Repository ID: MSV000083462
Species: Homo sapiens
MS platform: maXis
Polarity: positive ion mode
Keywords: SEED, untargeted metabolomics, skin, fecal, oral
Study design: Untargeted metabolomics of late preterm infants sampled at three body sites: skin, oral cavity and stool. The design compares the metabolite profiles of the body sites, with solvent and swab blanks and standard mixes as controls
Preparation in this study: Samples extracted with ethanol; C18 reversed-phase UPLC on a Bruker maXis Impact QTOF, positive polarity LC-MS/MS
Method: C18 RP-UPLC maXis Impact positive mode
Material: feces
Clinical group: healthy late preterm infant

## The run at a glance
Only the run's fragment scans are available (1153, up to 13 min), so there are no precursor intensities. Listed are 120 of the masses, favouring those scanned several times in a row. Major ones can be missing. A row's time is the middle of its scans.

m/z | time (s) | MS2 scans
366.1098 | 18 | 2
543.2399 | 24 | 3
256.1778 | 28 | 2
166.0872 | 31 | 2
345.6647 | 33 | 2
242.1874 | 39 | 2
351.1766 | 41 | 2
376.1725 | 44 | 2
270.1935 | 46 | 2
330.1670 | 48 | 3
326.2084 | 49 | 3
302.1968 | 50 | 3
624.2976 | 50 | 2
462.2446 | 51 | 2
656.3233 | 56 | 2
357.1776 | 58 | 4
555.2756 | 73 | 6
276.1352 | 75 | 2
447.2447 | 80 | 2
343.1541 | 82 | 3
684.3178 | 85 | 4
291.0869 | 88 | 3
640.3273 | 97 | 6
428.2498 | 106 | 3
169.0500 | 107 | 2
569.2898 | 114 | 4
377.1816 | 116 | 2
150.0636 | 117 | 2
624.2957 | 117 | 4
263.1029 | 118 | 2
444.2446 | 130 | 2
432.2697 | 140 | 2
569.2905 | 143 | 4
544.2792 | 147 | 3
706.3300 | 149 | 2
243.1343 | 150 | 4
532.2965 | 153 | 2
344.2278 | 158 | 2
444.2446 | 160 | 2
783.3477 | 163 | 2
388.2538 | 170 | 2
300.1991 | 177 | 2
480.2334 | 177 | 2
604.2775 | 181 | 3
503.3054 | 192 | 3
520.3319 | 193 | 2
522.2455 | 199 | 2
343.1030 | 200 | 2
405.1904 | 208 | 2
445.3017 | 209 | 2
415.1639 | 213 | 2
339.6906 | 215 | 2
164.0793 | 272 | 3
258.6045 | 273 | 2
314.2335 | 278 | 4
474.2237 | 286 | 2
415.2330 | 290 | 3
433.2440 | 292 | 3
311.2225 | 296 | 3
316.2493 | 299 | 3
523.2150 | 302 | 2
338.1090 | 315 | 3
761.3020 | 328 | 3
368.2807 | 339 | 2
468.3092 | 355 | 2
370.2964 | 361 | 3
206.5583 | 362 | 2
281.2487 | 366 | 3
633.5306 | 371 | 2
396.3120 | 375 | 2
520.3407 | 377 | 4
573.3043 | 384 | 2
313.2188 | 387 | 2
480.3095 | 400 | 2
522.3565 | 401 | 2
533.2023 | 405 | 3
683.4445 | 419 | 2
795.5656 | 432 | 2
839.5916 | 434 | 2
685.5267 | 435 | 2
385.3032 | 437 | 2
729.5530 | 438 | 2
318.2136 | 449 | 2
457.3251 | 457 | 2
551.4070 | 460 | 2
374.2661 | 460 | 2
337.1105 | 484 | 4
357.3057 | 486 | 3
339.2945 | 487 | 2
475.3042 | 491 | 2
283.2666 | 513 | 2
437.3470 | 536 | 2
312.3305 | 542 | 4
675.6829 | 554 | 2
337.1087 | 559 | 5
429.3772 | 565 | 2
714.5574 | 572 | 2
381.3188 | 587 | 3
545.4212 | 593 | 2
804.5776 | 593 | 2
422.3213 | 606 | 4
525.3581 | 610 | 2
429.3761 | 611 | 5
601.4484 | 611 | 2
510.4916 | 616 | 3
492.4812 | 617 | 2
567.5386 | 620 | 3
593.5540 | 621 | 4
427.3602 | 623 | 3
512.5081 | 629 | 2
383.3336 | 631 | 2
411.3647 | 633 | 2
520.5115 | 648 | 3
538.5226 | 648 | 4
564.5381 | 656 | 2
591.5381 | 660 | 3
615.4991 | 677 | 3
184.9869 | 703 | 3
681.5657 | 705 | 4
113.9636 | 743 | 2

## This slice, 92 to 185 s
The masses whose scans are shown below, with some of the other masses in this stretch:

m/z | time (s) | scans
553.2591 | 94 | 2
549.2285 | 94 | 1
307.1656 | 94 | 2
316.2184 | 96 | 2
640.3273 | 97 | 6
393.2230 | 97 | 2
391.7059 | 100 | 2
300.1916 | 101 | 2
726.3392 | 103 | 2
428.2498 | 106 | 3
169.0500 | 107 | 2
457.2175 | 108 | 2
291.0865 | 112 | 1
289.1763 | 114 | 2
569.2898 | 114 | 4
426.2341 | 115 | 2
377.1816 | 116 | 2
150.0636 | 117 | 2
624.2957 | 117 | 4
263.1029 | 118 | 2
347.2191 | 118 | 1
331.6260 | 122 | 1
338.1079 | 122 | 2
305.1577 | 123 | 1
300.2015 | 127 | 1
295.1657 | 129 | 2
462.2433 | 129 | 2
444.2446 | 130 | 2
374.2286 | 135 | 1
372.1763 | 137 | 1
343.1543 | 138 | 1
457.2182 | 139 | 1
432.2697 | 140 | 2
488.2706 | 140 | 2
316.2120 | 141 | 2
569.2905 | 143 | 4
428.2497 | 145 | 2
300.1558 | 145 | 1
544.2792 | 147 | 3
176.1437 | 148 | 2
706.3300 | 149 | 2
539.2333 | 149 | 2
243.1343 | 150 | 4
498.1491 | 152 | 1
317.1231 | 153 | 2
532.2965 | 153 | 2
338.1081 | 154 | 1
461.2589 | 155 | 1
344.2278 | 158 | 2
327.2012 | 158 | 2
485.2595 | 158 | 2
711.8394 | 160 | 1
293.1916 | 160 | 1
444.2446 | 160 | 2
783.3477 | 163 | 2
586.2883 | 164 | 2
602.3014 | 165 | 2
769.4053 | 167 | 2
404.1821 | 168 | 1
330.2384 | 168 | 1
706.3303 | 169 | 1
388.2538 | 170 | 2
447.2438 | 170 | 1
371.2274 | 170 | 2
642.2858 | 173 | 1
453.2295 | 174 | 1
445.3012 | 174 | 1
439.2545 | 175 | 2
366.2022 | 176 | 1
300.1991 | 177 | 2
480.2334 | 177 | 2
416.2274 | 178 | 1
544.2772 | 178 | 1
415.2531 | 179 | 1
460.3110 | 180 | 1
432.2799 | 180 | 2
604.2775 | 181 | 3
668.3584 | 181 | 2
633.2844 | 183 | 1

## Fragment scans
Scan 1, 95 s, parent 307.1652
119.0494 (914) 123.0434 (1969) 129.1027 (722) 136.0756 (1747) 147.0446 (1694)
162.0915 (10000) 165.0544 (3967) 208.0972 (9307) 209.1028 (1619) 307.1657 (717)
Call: Ranked ion formulas (unconfirmed): C16H23N2O4+, score 0.51. Top candidate: [M+H]+ of C16H22N2O4. Under C16H23N2O4+: fragment formulas: 208.0972 C11H14NO3+, 165.0544 C9H9O3+, 162.0915 C10H12NO+, 147.0446 C9H7O2+, 136.0756 C8H10NO+, 129.1027 C6H13N2O+, 123.0434 C7H7O2+, 119.0494 C8H7O+.

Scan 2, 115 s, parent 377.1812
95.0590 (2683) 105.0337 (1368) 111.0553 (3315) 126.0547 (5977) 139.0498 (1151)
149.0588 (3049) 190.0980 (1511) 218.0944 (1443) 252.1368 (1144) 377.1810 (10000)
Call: Tentative composition C18H25N4O5+. This scan alone may not settle the call. Estimated probability 0.65.
Assigned peaks: m/z 377.1810 precursor | m/z 190.0980 C10H12N3O+ | m/z 149.0588 C9H9O2+ | m/z 139.0498 C6H7N2O2+ | m/z 126.0547 C6H8NO2+ | m/z 111.0553 C5H7N2O+ | m/z 105.0337 C7H5O+ | m/z 95.0590 C5H7N2+
Structure candidates for C18H24N4O5 [M+H]+, most likely first: Phe-Asn-Pro, NC(=O)CC(NC(=O)C(N)Cc1ccccc1)C(=O)N1CCCC1C(=O)O, p=0.31 | not listed, p=0.69

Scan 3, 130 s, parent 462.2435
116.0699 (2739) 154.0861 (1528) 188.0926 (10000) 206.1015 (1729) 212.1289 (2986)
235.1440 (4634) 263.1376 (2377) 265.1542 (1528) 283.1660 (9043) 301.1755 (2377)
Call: Ion C20H36N3O9+, likely [M+H]+ of C20H35N3O9; structure open. Estimated probability 0.85.
Assigned peaks: m/z 301.1755 C14H25N2O5+ | m/z 283.1660 C14H23N2O4+ | m/z 265.1542 C14H21N2O3+ | m/z 235.1440 C13H19N2O2+ | m/z 212.1289 C11H18NO3+ | m/z 206.1015 C8H16NO5+ | m/z 188.0926 C8H14NO4+ | m/z 154.0861 C8H12NO2+ | m/z 116.0699 C5H10NO2+
Structure candidates for C20H35N3O9 [M+H]+, most likely first: CC(C)CC(NC(=O)C(C)NCC(=O)C(O)C(O)C(O)CO)C(=O)N1CCCC1C(=O)O (in silico), p=0.07 | CCC(C)C(NC(=O)C(C)NCC(=O)C(O)C(O)C(O)CO)C(=O)N1CCCC1C(=O)O (in silico), p=0.05 | not listed, p=0.88

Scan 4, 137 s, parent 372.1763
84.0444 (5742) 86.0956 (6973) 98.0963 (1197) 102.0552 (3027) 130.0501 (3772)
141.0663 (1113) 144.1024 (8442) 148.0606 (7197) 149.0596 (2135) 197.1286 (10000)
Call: Ion C16H26N3O7+, likely [M+H]+ of C16H25N3O7; structure open. Estimated probability 0.82.
Assigned peaks: m/z 197.1286 C10H17N2O2+ | m/z 149.0596 C9H9O2+ | m/z 148.0606 C5H10NO4+ | m/z 144.1024 C7H14NO2+ | m/z 141.0663 C6H9N2O2+ | m/z 130.0501 C5H8NO3+ | m/z 102.0552 C4H8NO2+ | m/z 98.0963 C6H12N+ | m/z 86.0956 C5H12N+ | m/z 84.0444 C4H6NO+
Structure candidates, most likely first: Glu-Leu-Glu, CC(C)CC(NC(=O)C(N)CCC(=O)O)C(=O)NC(CCC(=O)O)C(=O)O as [M+H-H2O]+, p=0.07 | CC(C)CC(NC(=O)C1CCC(=O)N1)C(=O)NC(CCC(=O)O)C(=O)O as [M+H]+ (in silico), p=0.07 | not listed, p=0.86

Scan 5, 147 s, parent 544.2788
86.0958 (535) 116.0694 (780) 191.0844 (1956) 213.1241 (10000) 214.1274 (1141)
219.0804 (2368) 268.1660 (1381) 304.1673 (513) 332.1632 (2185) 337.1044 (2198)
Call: Small ions: 116.0694 C5H10NO2+, 86.0958 C5H12N+.

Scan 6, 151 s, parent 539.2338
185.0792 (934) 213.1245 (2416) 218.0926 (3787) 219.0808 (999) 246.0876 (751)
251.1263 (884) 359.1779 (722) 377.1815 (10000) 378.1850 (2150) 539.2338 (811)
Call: Neutral losses: C6H10O5 to 377.1815.

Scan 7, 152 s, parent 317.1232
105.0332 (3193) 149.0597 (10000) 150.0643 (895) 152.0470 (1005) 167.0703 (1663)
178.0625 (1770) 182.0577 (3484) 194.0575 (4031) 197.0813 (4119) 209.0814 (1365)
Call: Tentative composition C14H21O8+. This spectrum alone may not be enough to confirm it. Estimated probability 0.70.
Assigned peaks: m/z 209.0814 C11H13O4+ | m/z 197.0813 C10H13O4+ | m/z 167.0703 C9H11O3+ | m/z 149.0597 C9H9O2+ | m/z 105.0332 C7H5O+

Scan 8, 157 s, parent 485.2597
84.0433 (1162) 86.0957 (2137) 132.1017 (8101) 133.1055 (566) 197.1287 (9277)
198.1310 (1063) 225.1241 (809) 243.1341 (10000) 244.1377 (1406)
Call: Tentative composition C22H37N4O8+. Estimated probability 0.90.
Assigned peaks: m/z 243.1341 C11H19N2O4+ | m/z 225.1241 C11H17N2O3+ | m/z 197.1287 C10H17N2O2+ | m/z 132.1017 C6H14NO2+ | m/z 86.0957 C5H12N+

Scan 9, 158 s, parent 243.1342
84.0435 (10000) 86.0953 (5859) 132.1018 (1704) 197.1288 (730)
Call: The ion is C11H19N2O4+. This scan alone may not settle the call. Estimated probability 0.96.
Assigned peaks: m/z 197.1288 C10H17N2O2+ loss of CH2O2 | m/z 132.1018 C6H14NO2+ | m/z 86.0953 C5H12N+ | m/z 84.0435 C4H6NO+

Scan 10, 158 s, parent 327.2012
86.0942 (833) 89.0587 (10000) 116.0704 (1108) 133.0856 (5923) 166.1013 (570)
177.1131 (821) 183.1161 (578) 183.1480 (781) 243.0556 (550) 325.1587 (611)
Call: Ion C18H31O3S+, likely [M+H]+ of C18H30O3S; structure open. This scan alone may not settle the call. Estimated probability 0.78.

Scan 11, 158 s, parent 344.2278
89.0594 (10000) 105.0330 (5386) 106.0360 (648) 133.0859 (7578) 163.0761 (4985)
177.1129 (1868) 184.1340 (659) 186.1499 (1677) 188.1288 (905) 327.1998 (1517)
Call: Elutes with scan 10, and the two masses fit one molecule, C18H30O3S, as [M+H]+ there and [M+NH4]+ here. From this scan alone: Likely heptaethylene glycol, OCCOCCOCCOCCOCCOCCOCCO (C14H30O8, [M+NH4]+). Estimated probability 0.86. Class: Organooxygen compounds.
Assigned peaks: m/z 327.1998 C14H31O8+ loss of NH3 | m/z 188.1288 C9H18NO3+ | m/z 186.1499 C10H20NO2+ | m/z 184.1340 C10H18NO2+ | m/z 177.1129 C8H17O4+ | m/z 163.0761 C10H11O2+ | m/z 133.0859 C6H13O3+ | m/z 105.0330 C7H5O+ | m/z 89.0594 C4H9O2+
Structure candidates for C14H30O8 [M+NH4]+, most likely first: heptaethylene glycol, OCCOCCOCCOCCOCCOCCOCCO, p=0.86 | not listed, p=0.14

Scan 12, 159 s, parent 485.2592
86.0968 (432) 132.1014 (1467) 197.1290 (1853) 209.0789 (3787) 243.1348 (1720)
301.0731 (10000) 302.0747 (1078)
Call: Tentative composition C22H37N4O8+. This scan alone may not settle the call. Some main peaks are unassigned, so the spectrum may be mixed.

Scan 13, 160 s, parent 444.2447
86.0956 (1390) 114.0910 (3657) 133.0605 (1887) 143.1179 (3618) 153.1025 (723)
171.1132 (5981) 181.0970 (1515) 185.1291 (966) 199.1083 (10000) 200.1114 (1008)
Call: Ion C19H34N5O7+, likely [M+H]+ of C19H33N5O7; structure open. Estimated probability 0.82.
Assigned peaks: m/z 199.1083 C9H15N2O3+ | m/z 185.1291 C9H17N2O2+ | m/z 181.0970 C9H13N2O2+ | m/z 171.1132 C8H15N2O2+ | m/z 153.1025 C8H13N2O+ | m/z 143.1179 C7H15N2O+ | m/z 133.0605 C4H9N2O3+ | m/z 114.0910 C6H12NO+ | m/z 86.0956 C5H12N+

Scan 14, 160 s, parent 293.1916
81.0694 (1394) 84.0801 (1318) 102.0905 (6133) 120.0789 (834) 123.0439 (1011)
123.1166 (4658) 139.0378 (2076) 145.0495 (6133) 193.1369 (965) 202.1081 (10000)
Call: Small ions: 84.0801 C5H10N+.

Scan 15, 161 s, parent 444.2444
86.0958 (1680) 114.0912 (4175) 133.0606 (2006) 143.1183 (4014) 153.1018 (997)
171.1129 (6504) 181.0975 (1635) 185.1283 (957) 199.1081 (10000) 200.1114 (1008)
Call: Ion C19H34N5O7+, likely [M+H]+ of C19H33N5O7; structure open. Estimated probability 0.82.
Assigned peaks: m/z 199.1081 C9H15N2O3+ | m/z 185.1283 C9H17N2O2+ | m/z 181.0975 C9H13N2O2+ | m/z 171.1129 C8H15N2O2+ | m/z 153.1018 C8H13N2O+ | m/z 143.1183 C7H15N2O+ | m/z 133.0606 C4H9N2O3+ | m/z 114.0912 C6H12NO+ | m/z 86.0958 C5H12N+

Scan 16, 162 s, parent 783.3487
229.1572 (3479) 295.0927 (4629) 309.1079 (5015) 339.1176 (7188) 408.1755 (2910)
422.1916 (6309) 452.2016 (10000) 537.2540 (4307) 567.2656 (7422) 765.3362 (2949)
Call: Neutral losses: H2O to 765.3362.

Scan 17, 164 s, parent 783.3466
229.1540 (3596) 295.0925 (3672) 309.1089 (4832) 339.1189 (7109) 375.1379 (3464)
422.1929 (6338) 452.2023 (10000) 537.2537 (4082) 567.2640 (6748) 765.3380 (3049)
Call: Neutral losses: H2O to 765.3380.

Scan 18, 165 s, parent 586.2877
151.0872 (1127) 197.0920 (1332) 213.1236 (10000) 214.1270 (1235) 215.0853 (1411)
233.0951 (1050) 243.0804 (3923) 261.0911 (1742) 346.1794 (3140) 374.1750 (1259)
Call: Ion C26H44N5O8S+, likely [M+H]+ of C26H43N5O8S; structure open. This scan alone may not settle the call. Estimated probability 0.90.
Assigned peaks: m/z 213.1236 C10H17N2O3+ | m/z 197.0920 C9H13N2O3+ | m/z 151.0872 C8H11N2O+

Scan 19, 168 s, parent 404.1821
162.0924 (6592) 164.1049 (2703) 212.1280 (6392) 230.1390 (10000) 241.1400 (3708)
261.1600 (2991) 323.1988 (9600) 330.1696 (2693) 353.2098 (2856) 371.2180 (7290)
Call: No annotation.

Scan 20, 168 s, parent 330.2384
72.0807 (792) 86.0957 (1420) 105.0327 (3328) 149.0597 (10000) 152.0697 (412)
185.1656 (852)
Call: Small ions: 86.0957 C5H12N+, 72.0807 C4H10N+.

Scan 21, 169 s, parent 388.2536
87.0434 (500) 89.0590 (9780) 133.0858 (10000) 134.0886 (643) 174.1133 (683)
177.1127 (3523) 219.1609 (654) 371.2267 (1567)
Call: Likely Octaethylene glycol, OCCOCCOCCOCCOCCOCCOCCOCCO (C16H34O9, [M+NH4]+). Estimated probability 0.87. Class: Organooxygen compounds.
Assigned peaks: m/z 371.2267 C16H35O9+ loss of NH3 | m/z 177.1127 C8H17O4+ | m/z 174.1133 C8H16NO3+ | m/z 133.0858 C6H13O3+ | m/z 89.0590 C4H9O2+ | m/z 87.0434 C4H7O2+
Structure candidates for C16H34O9 [M+NH4]+, most likely first: Octaethylene glycol, OCCOCCOCCOCCOCCOCCOCCOCCO, p=0.87 | not listed, p=0.13

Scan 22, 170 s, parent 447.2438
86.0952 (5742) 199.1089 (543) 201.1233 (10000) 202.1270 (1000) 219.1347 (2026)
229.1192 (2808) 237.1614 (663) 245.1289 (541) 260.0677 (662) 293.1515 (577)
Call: [M+H]+ of C19H34N4O8; a weak lead is Asp-Leu-Leu-Ser, CC(C)CC(NC(=O)C(N)CC(=O)O)C(=O)NC(CC(C)C)C(=O)NC(CO)C(=O)O or something close to it. Estimated probability 0.52.
Assigned peaks: m/z 245.1289 C14H17N2O2+ | m/z 229.1192 C10H17N2O4+ | m/z 219.1347 C9H19N2O4+ | m/z 201.1233 C9H17N2O3+ | m/z 199.1089 C9H15N2O3+ | m/z 86.0952 C5H12N+

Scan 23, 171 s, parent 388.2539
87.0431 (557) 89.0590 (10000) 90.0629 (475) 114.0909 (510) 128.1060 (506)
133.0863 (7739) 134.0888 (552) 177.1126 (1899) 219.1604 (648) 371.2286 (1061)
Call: Likely Octaethylene glycol, OCCOCCOCCOCCOCCOCCOCCOCCO (C16H34O9, [M+NH4]+). Estimated probability 0.86.
Assigned peaks: m/z 371.2286 C16H35O9+ loss of NH3 | m/z 177.1126 C8H17O4+ | m/z 133.0863 C6H13O3+ | m/z 89.0590 C4H9O2+ | m/z 87.0431 C4H7O2+
Structure candidates for C16H34O9 [M+NH4]+, most likely first: Octaethylene glycol, OCCOCCOCCOCCOCCOCCOCCOCCO, p=0.86 | not listed, p=0.14

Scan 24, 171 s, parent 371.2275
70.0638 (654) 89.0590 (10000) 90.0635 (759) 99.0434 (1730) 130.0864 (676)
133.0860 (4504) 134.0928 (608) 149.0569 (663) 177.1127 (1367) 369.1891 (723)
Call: Appears at about the same time as scan 21, and the two masses fit one molecule, C16H34O9, as [M+NH4]+ there and [M+H]+ here. Likely Octaethylene glycol, OCCOCCOCCOCCOCCOCCOCCOCCO (C16H34O9, [M+H]+). Estimated probability 0.88.
Assigned peaks: m/z 177.1127 C8H17O4+ | m/z 133.0860 C6H13O3+ | m/z 99.0434 C5H7O2+ | m/z 89.0590 C4H9O2+
Structure candidates for C16H34O9 [M+H]+, most likely first: Octaethylene glycol, OCCOCCOCCOCCOCCOCCOCCOCCO, p=0.88 | not listed, p=0.12

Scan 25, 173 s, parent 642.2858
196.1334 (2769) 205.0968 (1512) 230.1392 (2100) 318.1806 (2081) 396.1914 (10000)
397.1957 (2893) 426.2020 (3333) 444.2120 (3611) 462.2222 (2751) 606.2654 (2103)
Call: Tentative composition C29H44N3O13+. Estimated probability 0.53.
Assigned peaks: m/z 606.2654 C29H40N3O11+ loss of 2 H2O | m/z 462.2222 C23H32N3O7+ | m/z 318.1806 C17H24N3O3+ | m/z 230.1392 C11H20NO4+ | m/z 205.0968 C11H13N2O2+ | m/z 196.1334 C11H18NO2+

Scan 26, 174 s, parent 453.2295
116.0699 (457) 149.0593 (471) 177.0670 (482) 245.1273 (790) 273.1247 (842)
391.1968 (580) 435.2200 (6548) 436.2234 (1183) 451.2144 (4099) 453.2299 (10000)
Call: Tentative composition C19H34N4NaO7+. Another ion of the same compound would help confirm this. Estimated probability 0.69.
Assigned peaks: m/z 453.2299 precursor | m/z 435.2200 C19H32N4NaO6+ loss of H2O | m/z 149.0593 C9H9O2+ | m/z 116.0699 C5H10NO2+

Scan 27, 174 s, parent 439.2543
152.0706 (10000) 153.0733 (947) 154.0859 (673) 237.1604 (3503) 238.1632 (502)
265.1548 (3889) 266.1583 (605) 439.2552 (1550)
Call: Ranked ion formulas (unconfirmed): C21H35N4O6+, score 0.11.

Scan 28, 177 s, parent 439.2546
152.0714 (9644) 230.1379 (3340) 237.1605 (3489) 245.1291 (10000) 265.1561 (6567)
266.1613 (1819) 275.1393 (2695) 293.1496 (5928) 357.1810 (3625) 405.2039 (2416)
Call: Unassigned.

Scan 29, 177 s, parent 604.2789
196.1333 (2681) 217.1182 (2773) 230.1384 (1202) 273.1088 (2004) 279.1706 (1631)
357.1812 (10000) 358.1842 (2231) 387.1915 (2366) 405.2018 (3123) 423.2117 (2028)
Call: Unknown.

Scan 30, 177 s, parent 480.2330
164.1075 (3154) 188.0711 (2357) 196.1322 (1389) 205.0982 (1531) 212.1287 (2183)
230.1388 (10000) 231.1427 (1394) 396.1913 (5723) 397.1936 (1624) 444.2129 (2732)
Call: Ion C23H34N3O8+, likely [M+H]+ of C23H33N3O8; structure open. Estimated probability 0.88. Class: Carboxylic acids and derivatives. This scan alone may not settle the call.
Assigned peaks: m/z 444.2129 C23H30N3O6+ loss of 2 H2O | m/z 396.1913 C22H26N3O4+ | m/z 230.1388 C11H20NO4+ | m/z 212.1287 C11H18NO3+ | m/z 205.0982 C11H13N2O2+ | m/z 196.1322 C11H18NO2+ | m/z 188.0711 C11H10NO2+ | m/z 164.1075 C10H14NO+
Structure candidates for C23H33N3O8 [M+H]+, most likely first: CC(C)CC(NCC(=O)C(O)C(O)C(O)CO)C(=O)NC(Cc1c[nH]c2ccccc12)C(=O)O (in silico), p=0.12 | CCC(C)C(NCC(=O)C(O)C(O)C(O)CO)C(=O)NC(Cc1c[nH]c2ccccc12)C(=O)O (in silico), p=0.04 | not listed, p=0.84

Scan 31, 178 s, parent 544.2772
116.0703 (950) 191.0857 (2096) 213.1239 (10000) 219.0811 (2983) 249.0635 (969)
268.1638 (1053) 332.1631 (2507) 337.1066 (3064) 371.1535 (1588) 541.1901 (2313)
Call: Small ions: 116.0703 C5H10NO2+.

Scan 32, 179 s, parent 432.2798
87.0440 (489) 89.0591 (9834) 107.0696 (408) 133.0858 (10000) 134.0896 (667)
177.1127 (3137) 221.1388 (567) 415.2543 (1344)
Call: Likely Nonaethylene glycol, OCCOCCOCCOCCOCCOCCOCCOCCOCCO (C18H38O10, [M+NH4]+). Estimated probability 0.87. Class: Organooxygen compounds.
Assigned peaks: m/z 415.2543 C18H39O10+ loss of NH3 | m/z 221.1388 C10H21O5+ | m/z 177.1127 C8H17O4+ | m/z 133.0858 C6H13O3+ | m/z 107.0696 C4H11O3+ | m/z 89.0591 C4H9O2+ | m/z 87.0440 C4H7O2+
Structure candidates for C18H38O10 [M+NH4]+, most likely first: Nonaethylene glycol, OCCOCCOCCOCCOCCOCCOCCOCCOCCO, p=0.87 | not listed, p=0.13

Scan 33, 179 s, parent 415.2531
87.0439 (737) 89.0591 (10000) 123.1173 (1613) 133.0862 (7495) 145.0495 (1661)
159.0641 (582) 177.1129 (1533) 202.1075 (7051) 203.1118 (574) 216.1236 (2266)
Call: Appears at about the same time as scan 32, and the two masses fit one molecule, C18H38O10, as [M+NH4]+ there and [M+H]+ here. Tentatively Nonaethylene glycol, OCCOCCOCCOCCOCCOCCOCCOCCOCCO (C18H38O10, [M+H]+). Estimated probability 0.67.
Assigned peaks: m/z 177.1129 C8H17O4+ | m/z 159.0641 C7H11O4+ | m/z 145.0495 C6H9O4+ | m/z 133.0862 C6H13O3+ | m/z 123.1173 C9H15+ | m/z 89.0591 C4H9O2+ | m/z 87.0439 C4H7O2+
Structure candidates for C18H38O10 [M+H]+, most likely first: Nonaethylene glycol, OCCOCCOCCOCCOCCOCCOCCOCCOCCO, p=0.67 | not listed, p=0.33

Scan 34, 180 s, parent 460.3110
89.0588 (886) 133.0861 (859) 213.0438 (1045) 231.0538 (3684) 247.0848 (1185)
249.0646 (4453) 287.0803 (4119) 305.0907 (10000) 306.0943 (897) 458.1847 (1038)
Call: Tentative composition C20H46NO10+. This scan alone may not settle the call. Some main peaks are unassigned, so the spectrum may be mixed.

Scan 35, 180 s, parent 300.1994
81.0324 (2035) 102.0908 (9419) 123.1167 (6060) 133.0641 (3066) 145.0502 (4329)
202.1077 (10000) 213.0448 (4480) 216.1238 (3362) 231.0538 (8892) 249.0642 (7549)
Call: Tentative composition C19H26NO2+. This spectrum alone may not be enough to confirm it. Some main peaks are unassigned, so the spectrum may be mixed.

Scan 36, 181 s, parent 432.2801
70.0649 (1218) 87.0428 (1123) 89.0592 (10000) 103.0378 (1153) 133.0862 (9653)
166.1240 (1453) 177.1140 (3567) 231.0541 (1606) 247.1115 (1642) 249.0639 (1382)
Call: Likely Nonaethylene glycol, OCCOCCOCCOCCOCCOCCOCCOCCOCCO (C18H38O10, [M+NH4]+). Estimated probability 0.74.
Assigned peaks: m/z 177.1140 C8H17O4+ | m/z 166.1240 C10H16NO+ | m/z 133.0862 C6H13O3+ | m/z 103.0378 C4H7O3+ | m/z 89.0592 C4H9O2+ | m/z 87.0428 C4H7O2+
Structure candidates for C18H38O10 [M+NH4]+, most likely first: Nonaethylene glycol, OCCOCCOCCOCCOCCOCCOCCOCCOCCO, p=0.74 | not listed, p=0.26

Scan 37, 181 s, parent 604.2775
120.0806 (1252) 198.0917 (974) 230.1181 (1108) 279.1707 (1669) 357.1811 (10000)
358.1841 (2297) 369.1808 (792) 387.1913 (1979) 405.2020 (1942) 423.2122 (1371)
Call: Ranked ion formulas (unconfirmed): C31H42NO11+, score 0.64. Top candidate: [M+H]+ of C31H41NO11. Under C31H42NO11+: peaks explained: 405.2020 C26H29O4+, 230.1181 C14H16NO2+, 198.0917 C13H12NO+, 120.0806 C8H10N+.

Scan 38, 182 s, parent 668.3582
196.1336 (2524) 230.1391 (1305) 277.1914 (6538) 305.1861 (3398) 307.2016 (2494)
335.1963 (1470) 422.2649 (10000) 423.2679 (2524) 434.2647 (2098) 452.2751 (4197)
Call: Ranked ion formulas (unconfirmed): C36H50N3O9+, score 0.09.

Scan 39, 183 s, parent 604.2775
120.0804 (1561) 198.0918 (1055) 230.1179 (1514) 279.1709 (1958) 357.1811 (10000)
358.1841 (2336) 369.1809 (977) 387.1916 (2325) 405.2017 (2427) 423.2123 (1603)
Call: Ranked ion formulas (unconfirmed): C31H42NO11+, score 0.63. Top candidate: [M+H]+ of C31H41NO11. Under C31H42NO11+: peaks explained: 230.1179 C14H16NO2+, 198.0918 C13H12NO+, 120.0804 C8H10N+.

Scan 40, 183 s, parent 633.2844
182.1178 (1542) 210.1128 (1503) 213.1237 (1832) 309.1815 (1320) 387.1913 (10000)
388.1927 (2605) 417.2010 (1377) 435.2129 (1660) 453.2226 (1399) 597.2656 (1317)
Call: Neutral losses: 2 H2O to 597.2656, C6H12O6 to 453.2226, C12H20O10 to 309.1815. Ranked ion formulas (unconfirmed): C35H41N2O9+, score 0.11; C28H45N2O14+, score 0.08.

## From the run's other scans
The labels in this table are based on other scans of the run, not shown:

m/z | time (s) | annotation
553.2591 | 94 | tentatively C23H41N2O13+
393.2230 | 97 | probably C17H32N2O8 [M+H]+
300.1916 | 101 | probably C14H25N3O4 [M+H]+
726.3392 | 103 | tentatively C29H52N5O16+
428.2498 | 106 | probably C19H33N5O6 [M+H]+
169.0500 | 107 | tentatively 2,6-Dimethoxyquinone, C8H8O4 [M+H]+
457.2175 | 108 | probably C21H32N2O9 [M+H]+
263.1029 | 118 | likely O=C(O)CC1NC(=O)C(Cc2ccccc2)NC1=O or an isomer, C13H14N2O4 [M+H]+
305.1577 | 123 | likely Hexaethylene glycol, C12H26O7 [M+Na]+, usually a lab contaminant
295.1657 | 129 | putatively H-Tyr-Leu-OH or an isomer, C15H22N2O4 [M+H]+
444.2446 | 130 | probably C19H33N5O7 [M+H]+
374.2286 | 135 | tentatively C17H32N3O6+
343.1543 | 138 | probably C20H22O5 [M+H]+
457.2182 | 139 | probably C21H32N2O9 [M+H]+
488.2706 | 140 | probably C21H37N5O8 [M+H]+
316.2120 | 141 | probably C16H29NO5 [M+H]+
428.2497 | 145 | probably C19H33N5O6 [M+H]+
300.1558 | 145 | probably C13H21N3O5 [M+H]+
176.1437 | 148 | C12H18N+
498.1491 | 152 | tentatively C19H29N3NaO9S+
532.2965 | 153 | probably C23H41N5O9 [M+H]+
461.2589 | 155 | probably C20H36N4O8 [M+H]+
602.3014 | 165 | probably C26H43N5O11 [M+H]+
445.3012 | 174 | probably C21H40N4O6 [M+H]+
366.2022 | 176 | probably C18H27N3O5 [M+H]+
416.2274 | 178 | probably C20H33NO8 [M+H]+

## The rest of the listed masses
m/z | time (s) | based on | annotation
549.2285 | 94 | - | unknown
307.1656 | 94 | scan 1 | unknown
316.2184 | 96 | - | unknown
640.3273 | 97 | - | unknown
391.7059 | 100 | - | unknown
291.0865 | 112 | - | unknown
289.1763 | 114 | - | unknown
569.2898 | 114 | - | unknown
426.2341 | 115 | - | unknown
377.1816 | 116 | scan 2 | tentatively C18H25N4O5+
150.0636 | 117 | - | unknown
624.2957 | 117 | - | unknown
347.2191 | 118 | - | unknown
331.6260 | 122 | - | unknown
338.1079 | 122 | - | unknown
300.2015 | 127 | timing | probably [M+NH4]+ of the molecule that gives 305.1577 (likely Hexaethylene glycol), usually a lab contaminant
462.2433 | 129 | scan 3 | probably C20H35N3O9 [M+H]+
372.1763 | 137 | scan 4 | probably C16H25N3O7 [M+H]+
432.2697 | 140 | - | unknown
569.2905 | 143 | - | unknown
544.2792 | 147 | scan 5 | unknown
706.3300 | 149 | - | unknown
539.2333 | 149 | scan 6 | unknown
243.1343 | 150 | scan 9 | probably C11H19N2O4+
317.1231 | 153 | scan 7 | tentatively C14H21O8+
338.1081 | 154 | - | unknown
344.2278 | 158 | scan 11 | likely heptaethylene glycol, C14H30O8 [M+NH4]+, usually a lab contaminant
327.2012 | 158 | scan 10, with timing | probably C18H30O3S [M+H]+, though it may just be [M+H]+ of the molecule that gives 344.2278 (likely heptaethylene glycol), usually a lab contaminant
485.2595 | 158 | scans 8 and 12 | tentatively C22H37N4O8+
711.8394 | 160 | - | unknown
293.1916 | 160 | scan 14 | unknown
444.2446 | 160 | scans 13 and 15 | probably C19H33N5O7 [M+H]+
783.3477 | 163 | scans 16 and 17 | unknown
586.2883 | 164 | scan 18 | probably C26H43N5O8S [M+H]+
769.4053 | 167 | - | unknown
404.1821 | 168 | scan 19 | unknown
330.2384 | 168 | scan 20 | unknown
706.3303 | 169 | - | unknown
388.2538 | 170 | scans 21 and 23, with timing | probably [M+NH4]+ of the molecule that gives 371.2274 (likely Octaethylene glycol), usually a lab contaminant
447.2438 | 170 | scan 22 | tentatively Asp-Leu-Leu-Ser or an isomer, C19H34N4O8 [M+H]+
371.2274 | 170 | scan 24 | likely Octaethylene glycol, C16H34O9 [M+H]+, usually a lab contaminant
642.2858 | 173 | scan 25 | tentatively C29H44N3O13+
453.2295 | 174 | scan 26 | tentatively C19H34N4NaO7+
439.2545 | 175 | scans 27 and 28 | unknown
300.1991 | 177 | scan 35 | tentatively C19H26NO2+ (the spectrum may be mixed)
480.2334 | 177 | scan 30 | probably C23H33N3O8 [M+H]+
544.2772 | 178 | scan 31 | unknown
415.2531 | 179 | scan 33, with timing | probably [M+H]+ of the molecule that gives 432.2799 (likely Nonaethylene glycol), usually a lab contaminant
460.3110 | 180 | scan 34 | tentatively C20H46NO10+ (the spectrum may be mixed)
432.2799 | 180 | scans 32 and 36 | likely Nonaethylene glycol, C18H38O10 [M+NH4]+, usually a lab contaminant
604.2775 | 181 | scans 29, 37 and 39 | unknown
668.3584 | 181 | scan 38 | unknown
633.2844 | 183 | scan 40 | unknown

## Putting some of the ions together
- At 123 s, 2 masses probably come from one molecule, likely Hexaethylene glycol (C12H26O7), usually a lab contaminant: 305.1577 [M+Na]+ and 300.2015 [M+NH4]+.
- At 170 s, 2 masses probably come from one molecule, likely Octaethylene glycol (C16H34O9), usually a lab contaminant: 371.2274 [M+H]+ and 388.2538 [M+NH4]+.
- At 180 s, 2 masses probably come from one molecule, likely Nonaethylene glycol (C18H38O10), usually a lab contaminant: 432.2799 [M+NH4]+ and 415.2531 [M+H]+.